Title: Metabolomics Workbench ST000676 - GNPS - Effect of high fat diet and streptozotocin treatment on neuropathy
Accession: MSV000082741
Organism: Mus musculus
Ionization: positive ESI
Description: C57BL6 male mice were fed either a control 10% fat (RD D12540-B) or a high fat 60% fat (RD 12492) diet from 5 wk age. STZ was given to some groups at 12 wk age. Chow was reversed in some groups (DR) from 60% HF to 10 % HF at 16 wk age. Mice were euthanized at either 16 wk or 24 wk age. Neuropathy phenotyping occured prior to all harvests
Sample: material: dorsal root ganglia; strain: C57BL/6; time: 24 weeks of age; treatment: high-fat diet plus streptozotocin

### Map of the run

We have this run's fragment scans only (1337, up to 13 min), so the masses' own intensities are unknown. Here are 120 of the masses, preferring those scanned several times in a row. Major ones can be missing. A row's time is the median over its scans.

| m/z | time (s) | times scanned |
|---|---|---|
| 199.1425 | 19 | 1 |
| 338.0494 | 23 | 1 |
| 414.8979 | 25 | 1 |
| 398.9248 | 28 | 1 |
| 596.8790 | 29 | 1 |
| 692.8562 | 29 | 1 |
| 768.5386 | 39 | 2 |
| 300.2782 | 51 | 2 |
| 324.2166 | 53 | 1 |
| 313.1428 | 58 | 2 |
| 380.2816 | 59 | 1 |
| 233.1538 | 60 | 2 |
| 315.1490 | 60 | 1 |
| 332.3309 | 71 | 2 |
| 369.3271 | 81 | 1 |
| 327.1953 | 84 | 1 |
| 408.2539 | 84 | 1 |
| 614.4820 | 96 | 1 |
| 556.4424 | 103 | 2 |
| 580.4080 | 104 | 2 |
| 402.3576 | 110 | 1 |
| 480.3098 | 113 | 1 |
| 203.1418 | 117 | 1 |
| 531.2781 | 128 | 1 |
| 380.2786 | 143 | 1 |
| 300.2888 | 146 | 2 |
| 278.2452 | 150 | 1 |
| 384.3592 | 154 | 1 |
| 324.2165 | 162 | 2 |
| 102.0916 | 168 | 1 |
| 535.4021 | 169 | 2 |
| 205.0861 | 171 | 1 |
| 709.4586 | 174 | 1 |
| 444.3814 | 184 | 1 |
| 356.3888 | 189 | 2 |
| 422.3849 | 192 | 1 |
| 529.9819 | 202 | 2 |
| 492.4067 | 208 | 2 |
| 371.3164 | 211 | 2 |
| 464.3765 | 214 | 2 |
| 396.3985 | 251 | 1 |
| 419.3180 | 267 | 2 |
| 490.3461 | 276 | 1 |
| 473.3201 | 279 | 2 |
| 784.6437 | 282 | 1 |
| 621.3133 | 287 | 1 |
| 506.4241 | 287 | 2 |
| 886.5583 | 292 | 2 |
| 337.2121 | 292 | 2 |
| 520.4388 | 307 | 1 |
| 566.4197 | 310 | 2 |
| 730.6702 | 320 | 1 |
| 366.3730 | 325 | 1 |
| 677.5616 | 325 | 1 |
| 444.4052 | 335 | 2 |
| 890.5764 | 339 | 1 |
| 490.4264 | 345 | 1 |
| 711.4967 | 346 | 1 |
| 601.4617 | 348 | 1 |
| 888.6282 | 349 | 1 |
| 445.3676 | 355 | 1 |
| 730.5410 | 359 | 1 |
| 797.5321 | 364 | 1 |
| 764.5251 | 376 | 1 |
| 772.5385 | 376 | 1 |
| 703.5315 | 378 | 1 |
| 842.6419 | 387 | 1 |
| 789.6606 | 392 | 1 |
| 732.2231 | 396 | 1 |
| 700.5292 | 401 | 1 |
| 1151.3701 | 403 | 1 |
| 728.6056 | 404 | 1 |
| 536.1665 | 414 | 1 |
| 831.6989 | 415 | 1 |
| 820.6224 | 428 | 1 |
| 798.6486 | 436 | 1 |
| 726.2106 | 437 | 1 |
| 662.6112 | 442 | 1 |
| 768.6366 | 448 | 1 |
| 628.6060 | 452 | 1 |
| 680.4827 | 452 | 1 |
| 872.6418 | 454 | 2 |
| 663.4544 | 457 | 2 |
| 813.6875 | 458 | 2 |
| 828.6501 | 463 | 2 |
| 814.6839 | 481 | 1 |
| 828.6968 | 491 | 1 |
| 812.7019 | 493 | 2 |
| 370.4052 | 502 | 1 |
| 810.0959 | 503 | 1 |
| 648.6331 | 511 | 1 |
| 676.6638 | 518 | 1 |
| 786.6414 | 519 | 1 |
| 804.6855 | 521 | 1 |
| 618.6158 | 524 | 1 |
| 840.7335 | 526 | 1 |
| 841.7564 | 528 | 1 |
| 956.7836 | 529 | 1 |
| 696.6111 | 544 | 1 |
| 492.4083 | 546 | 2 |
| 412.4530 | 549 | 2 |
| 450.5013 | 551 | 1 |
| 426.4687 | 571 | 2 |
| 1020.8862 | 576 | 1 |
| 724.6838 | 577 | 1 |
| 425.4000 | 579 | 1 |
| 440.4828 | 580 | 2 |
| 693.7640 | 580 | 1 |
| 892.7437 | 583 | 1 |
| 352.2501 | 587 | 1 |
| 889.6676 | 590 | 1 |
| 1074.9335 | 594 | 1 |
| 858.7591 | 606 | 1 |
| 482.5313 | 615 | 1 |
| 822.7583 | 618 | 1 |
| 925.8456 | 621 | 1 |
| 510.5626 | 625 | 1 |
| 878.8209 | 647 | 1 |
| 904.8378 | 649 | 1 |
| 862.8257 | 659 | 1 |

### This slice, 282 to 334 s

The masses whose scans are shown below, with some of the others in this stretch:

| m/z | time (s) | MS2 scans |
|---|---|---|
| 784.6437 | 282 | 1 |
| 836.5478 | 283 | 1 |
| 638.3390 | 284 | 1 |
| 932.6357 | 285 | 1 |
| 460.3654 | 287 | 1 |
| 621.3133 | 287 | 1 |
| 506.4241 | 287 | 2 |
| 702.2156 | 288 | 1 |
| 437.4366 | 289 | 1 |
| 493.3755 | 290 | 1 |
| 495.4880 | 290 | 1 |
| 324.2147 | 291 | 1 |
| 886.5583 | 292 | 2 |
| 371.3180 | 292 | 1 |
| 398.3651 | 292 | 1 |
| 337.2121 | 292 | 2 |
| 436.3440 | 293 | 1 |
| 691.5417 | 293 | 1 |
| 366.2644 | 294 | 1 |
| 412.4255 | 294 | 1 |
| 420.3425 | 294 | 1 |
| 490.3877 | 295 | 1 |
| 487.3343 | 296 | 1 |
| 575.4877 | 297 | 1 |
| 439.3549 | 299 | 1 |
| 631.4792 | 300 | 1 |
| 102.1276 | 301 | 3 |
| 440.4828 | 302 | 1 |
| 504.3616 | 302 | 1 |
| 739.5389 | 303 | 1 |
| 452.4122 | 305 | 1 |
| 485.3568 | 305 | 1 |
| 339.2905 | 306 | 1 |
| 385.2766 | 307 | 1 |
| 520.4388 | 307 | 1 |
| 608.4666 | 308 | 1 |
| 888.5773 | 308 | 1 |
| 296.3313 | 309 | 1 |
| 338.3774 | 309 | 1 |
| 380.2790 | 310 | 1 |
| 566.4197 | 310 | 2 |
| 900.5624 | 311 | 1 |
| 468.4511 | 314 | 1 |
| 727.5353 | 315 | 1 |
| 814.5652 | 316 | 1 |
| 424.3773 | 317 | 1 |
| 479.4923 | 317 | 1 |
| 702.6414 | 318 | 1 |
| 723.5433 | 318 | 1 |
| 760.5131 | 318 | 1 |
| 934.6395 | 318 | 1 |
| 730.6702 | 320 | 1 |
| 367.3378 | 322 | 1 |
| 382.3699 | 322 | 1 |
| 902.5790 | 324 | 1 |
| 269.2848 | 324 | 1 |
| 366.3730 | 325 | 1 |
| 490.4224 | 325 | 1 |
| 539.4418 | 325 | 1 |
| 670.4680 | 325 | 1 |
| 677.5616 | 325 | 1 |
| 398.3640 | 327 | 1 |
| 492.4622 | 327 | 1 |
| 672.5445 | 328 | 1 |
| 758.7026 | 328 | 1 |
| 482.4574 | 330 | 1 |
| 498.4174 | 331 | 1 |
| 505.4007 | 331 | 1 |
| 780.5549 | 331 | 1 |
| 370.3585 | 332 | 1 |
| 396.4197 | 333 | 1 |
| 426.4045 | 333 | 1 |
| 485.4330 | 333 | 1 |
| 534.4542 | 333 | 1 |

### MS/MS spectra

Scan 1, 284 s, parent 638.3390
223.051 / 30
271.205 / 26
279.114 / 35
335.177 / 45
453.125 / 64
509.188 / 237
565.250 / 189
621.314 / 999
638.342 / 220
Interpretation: Best ion formula, uncertain: C33H54NO7P2+.
Annotated peaks:
  m/z 453.125 C21H27O7P2+ loss of C12H27N
  m/z 509.188 C25H35O7P2+ loss of C8H19N
  m/z 565.250 C29H43O7P2+ loss of C4H11N
  m/z 621.314 C33H51O7P2+ loss of NH3
  m/z 638.342 precursor
Candidates for C33H50O7P2 [M+NH4]+, with the chance of each:
  CC(C)(C)c1ccc(OP2OCC3(CO2)COP(=O)(Oc2ccc(C(C)(C)C)cc2C(C)(C)C)OC3)c(C(C)(C)C)c1 (0.39)
  none of these (0.61)

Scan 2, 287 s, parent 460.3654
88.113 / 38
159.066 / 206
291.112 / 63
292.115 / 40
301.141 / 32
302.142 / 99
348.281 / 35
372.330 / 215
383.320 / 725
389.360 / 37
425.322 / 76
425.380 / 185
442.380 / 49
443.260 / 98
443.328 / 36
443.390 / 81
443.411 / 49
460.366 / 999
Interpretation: Best ion formula, uncertain: C25H50NO6+.

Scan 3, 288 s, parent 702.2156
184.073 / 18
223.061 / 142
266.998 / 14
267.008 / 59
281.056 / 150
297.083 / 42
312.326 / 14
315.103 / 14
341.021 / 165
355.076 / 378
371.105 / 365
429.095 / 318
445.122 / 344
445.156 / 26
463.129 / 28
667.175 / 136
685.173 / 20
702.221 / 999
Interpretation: Reads as siloxane background ion.

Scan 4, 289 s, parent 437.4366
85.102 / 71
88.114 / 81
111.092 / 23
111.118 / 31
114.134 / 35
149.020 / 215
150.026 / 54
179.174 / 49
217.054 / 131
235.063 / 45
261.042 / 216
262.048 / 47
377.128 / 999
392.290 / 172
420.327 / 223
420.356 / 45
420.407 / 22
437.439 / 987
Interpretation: Best ion formula, uncertain: C29H57O2+. This ion alone may not settle the call.

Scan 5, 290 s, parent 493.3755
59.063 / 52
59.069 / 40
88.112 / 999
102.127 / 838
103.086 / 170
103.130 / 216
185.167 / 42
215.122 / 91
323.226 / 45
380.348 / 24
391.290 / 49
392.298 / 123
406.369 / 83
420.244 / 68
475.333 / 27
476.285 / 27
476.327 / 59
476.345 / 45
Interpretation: By mass alone: 103.086 C4H11N2O+, 102.127 C6H16N+, 88.112 C5H14N+.

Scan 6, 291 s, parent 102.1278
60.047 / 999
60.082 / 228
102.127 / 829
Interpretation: Best ion formula, uncertain: C6H16N+.

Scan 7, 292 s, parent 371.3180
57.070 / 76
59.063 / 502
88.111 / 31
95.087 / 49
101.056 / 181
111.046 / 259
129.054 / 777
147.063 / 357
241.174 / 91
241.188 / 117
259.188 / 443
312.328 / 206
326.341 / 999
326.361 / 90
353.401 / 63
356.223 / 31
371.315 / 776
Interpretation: Best ion formula, uncertain: C22H43O4+. This scan alone may not settle the call.

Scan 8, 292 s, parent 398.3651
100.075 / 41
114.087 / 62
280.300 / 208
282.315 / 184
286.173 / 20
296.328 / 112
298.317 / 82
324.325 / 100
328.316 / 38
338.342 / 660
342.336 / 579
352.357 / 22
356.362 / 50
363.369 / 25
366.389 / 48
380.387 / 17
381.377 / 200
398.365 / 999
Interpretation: Ion C24H48NO3+, likely [M+H]+ of C24H47NO3; structure open.
Annotated peaks:
  m/z 100.075 C5H10NO+
  m/z 280.300 C19H38N+ loss of C5H10O3
  m/z 282.315 C19H40N+ loss of C5H8O3
  m/z 324.325 C21H42NO+ loss of C3H6O2
  m/z 338.342 C22H44NO+ loss of C2H4O2
  m/z 342.336 C21H44NO2+ loss of C3H4O
  m/z 398.365 precursor

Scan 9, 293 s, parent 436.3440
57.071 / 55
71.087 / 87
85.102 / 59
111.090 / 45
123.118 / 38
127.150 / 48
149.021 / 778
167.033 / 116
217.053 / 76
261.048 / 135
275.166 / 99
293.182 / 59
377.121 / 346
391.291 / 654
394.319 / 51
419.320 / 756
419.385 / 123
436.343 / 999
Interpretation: Composition C26H46NO4+; not identified further. This scan alone may not settle the call.

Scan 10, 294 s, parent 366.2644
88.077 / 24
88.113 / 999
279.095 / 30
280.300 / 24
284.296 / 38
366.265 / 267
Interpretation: Best ion formula, uncertain: C21H36NO4+. This scan alone may not settle the call.
Annotated peaks:
  m/z 88.113 C5H14N+
  m/z 366.265 precursor

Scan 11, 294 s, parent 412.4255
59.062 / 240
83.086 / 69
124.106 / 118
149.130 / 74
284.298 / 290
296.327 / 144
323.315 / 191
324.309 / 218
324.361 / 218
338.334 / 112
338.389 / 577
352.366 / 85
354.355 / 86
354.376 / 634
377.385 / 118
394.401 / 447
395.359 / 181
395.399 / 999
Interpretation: Neutral losses: NH3 to 395.399, H2O + NH3 to 377.385. By mass alone: 83.086 C6H11+.

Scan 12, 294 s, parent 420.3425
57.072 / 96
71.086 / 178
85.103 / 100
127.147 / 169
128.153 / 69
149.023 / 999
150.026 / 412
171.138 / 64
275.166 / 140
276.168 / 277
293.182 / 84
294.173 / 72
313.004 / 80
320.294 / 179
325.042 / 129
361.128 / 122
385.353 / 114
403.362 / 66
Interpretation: Best ion formula, uncertain: C24H47NNaO3+. This ion alone may not settle the call.

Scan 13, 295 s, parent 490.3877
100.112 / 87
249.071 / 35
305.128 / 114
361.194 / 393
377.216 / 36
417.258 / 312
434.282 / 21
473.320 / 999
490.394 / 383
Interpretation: Best ion formula, uncertain: C30H52NO4+. This scan alone may not settle the call. Some main peaks are unassigned, so the spectrum may be mixed.

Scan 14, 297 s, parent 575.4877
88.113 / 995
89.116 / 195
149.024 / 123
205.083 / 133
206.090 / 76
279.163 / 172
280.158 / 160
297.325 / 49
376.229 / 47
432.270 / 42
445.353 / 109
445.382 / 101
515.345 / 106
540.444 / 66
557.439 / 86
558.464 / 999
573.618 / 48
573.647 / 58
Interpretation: By mass alone: 88.113 C5H14N+. Candidate ion formulas, none certain: C34H63N4O3+, score 0.31.

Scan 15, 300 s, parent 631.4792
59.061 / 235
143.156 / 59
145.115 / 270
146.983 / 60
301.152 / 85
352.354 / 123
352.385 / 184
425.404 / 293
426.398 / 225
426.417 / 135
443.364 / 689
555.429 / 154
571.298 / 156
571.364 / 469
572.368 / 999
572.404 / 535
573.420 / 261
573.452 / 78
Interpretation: Neutral losses: C3H9N to 572.404. By mass alone: 59.061 C2H7N2+.

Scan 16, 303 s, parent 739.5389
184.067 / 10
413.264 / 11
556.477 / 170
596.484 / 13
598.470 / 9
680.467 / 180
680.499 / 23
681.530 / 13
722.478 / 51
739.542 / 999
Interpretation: Ion C39H77N2NaO7P+, likely [M+Na]+ of C39H77N2O7P; structure open. Class: Sphingolipids.
Annotated peaks:
  m/z 680.467 C36H68NNaO7P+ loss of C3H9N
  m/z 739.542 precursor

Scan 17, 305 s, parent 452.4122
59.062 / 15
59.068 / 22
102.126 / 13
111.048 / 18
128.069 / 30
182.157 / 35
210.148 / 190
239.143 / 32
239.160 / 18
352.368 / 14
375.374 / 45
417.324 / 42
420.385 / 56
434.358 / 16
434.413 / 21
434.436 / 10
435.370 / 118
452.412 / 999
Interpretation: Neutral losses: CH4O to 420.385. Candidate ion formulas, none certain: C28H54NO3+, score 0.64. Top candidate: [M+H]+ of C28H53NO3. Under C28H54NO3+: fragments: 420.385 C27H50NO2+, 210.148 C12H20NO2+, 102.126 C6H16N+.

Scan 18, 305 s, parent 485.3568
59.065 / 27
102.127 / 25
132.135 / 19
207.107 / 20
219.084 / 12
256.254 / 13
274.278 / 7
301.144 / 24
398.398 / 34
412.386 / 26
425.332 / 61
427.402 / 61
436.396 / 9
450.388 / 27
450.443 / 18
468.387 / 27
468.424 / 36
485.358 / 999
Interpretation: Neutral losses: C2H4O2 to 425.332. By mass alone: 102.127 C6H16N+.

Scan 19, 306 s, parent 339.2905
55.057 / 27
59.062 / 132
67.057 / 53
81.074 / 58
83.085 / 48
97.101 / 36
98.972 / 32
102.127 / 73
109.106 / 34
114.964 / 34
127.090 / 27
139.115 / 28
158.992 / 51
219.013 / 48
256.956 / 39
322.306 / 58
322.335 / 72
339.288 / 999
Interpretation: Best ion formula, uncertain: C21H39O3+.

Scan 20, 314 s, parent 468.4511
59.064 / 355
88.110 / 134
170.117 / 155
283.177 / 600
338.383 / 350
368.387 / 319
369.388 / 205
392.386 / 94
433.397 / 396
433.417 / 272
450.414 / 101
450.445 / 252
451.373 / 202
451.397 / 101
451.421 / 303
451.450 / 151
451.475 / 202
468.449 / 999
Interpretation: Neutral losses: NH3 to 451.421.

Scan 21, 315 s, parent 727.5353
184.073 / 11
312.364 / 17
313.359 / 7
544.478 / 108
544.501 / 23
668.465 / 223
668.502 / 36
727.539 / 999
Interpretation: Ion C38H77N2NaO7P+, likely [M+Na]+ of C38H77N2O7P; structure open.
Annotated peaks:
  m/z 312.364 C21H46N+
  m/z 668.465 C35H68NNaO7P+ loss of C3H9N
  m/z 727.539 precursor

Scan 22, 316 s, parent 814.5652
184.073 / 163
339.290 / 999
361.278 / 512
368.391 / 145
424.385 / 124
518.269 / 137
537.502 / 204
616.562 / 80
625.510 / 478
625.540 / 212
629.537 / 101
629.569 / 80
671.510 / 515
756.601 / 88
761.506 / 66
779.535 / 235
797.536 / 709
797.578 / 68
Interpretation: Neutral losses: NH3 to 797.536. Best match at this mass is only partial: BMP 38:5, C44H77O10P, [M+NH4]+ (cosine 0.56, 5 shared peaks).

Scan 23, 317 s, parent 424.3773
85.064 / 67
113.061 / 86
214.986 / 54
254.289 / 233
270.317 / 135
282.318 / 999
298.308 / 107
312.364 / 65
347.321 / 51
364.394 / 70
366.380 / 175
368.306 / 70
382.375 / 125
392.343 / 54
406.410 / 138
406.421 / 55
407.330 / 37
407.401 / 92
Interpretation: By mass alone: 113.061 C6H9O2+. Candidate ion formulas, none certain: C26H50NO3+, score 0.23.

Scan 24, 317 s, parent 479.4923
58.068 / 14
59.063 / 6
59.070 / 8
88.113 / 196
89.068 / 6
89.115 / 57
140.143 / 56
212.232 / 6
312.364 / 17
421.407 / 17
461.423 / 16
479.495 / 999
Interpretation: Best ion formula, uncertain: C31H63N2O+.
Annotated peaks:
  m/z 88.113 C5H14N+
  m/z 140.143 C9H18N+
  m/z 312.364 C21H46N+ loss of C10H17NO
  m/z 479.495 precursor

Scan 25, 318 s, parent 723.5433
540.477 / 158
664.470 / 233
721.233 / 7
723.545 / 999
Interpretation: A weak lead: SM 34:2;O2, C39H77N2O6P, [M+Na]+.
Annotated peaks:
  m/z 664.470 C36H68NNaO6P+ loss of C3H9N
  m/z 723.545 precursor

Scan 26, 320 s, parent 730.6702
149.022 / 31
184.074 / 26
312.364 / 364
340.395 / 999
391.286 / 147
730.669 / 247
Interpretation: Candidate ion formulas, none certain: C47H88NO4+, score 0.52. Under C47H88NO4+: assigned product ions: 391.286 C24H39O4+, 340.395 C23H50N+, 312.364 C21H46N+.

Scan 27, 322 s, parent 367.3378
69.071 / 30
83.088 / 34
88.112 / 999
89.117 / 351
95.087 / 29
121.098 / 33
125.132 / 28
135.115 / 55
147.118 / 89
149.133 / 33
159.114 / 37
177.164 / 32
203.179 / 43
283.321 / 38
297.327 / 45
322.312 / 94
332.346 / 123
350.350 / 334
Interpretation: Best ion formula, uncertain: C27H43+. This ion alone may not settle the call.

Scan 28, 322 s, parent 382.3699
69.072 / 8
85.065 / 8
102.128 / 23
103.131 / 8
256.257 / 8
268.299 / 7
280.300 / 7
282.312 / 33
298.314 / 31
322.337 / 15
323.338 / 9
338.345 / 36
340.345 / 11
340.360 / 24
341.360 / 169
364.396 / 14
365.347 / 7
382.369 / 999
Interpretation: Best ion formula, uncertain: C24H48NO2+. This scan alone may not settle the call.

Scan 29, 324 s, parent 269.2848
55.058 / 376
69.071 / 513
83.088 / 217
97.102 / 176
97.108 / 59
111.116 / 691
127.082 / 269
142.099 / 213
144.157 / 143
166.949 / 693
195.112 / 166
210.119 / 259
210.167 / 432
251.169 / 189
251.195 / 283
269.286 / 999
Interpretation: Best ion formula, uncertain: C18H37O+.

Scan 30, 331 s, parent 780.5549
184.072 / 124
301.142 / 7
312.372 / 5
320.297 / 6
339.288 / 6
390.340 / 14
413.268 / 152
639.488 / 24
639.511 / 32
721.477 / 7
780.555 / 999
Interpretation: A weak lead: PC 36:5, C44H78NO8P, [M+H]+.
Annotated peaks:
  m/z 184.072 C5H15NO4P+
  m/z 639.511 C38H72O5P+ loss of C6H7NO3
  m/z 721.477 C41H70O8P+ loss of C3H9N
  m/z 780.555 precursor

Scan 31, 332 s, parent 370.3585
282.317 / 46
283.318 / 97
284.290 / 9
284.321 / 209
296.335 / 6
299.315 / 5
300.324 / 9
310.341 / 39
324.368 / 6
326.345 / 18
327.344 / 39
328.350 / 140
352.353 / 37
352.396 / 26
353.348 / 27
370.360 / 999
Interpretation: Best ion formula, uncertain: C23H46NO2+. What was isolated is the M+2 isotope of that ion.

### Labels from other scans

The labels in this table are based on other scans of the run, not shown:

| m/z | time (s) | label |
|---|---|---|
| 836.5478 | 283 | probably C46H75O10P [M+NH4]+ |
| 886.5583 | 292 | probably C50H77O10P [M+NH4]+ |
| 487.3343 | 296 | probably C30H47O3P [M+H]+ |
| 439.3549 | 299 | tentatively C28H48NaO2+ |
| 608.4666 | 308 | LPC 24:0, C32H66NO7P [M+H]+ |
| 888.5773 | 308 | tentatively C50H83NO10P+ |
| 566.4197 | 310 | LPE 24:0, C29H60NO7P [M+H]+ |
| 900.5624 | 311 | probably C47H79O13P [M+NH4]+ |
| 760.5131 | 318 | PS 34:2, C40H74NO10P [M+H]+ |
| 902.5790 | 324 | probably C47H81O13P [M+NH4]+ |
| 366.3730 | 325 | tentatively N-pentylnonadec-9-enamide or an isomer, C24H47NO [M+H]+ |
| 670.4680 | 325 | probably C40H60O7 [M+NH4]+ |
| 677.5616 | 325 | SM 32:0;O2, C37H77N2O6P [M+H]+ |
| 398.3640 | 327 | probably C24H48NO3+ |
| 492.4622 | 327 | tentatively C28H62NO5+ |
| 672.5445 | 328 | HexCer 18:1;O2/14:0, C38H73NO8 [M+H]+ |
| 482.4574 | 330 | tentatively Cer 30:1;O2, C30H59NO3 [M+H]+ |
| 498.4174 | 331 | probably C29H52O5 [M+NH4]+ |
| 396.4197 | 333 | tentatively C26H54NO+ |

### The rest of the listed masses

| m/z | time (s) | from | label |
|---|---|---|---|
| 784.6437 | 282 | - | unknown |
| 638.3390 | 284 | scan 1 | tentatively C33H54NO7P2+ |
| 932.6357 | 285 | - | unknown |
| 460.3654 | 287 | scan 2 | tentatively C25H50NO6+ |
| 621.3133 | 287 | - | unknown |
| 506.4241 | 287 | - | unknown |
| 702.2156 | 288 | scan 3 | probably a siloxane background ion |
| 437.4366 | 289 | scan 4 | tentatively C29H57O2+ |
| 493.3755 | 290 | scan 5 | unknown |
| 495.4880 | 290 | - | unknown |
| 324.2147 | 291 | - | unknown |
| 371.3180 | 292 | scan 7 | tentatively C22H43O4+ |
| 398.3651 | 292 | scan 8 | probably C24H47NO3 [M+H]+ |
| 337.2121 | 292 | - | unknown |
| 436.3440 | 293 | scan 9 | probably C26H46NO4+ |
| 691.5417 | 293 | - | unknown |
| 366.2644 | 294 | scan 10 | tentatively C21H36NO4+ |
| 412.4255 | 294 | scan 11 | unknown |
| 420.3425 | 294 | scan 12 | tentatively C24H47NNaO3+ |
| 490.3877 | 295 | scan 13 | tentatively C30H52NO4+ (the spectrum may be mixed) |
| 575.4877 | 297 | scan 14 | unknown |
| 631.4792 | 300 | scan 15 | unknown |
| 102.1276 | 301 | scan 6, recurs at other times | tentatively C6H16N+ (perhaps background, or a peak's tail) |
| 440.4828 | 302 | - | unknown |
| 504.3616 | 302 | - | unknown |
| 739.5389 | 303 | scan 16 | probably C39H77N2O7P [M+Na]+ |
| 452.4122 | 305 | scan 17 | unknown |
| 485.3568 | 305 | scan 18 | unknown |
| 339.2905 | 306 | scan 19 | tentatively C21H39O3+ |
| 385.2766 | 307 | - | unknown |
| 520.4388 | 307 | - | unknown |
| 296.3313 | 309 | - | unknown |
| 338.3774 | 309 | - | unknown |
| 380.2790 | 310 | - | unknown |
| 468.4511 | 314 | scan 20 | unknown |
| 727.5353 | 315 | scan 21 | probably C38H77N2O7P [M+Na]+ |
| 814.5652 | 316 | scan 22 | unknown |
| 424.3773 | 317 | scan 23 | unknown |
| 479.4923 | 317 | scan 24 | tentatively C31H63N2O+ |
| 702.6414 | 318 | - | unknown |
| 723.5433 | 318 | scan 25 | tentatively SM 34:2;O2, C39H77N2O6P [M+Na]+ |
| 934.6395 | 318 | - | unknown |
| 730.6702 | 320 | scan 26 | unknown |
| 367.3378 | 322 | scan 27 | tentatively C27H43+ |
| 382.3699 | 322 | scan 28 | tentatively C24H48NO2+ |
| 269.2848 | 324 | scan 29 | tentatively C18H37O+ |
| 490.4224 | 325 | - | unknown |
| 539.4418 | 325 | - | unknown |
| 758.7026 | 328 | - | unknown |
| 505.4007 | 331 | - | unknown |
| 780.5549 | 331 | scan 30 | tentatively PC 36:5, C44H78NO8P [M+H]+ |
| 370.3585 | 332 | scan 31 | perhaps an isotope peak of C23H46NO2+ |
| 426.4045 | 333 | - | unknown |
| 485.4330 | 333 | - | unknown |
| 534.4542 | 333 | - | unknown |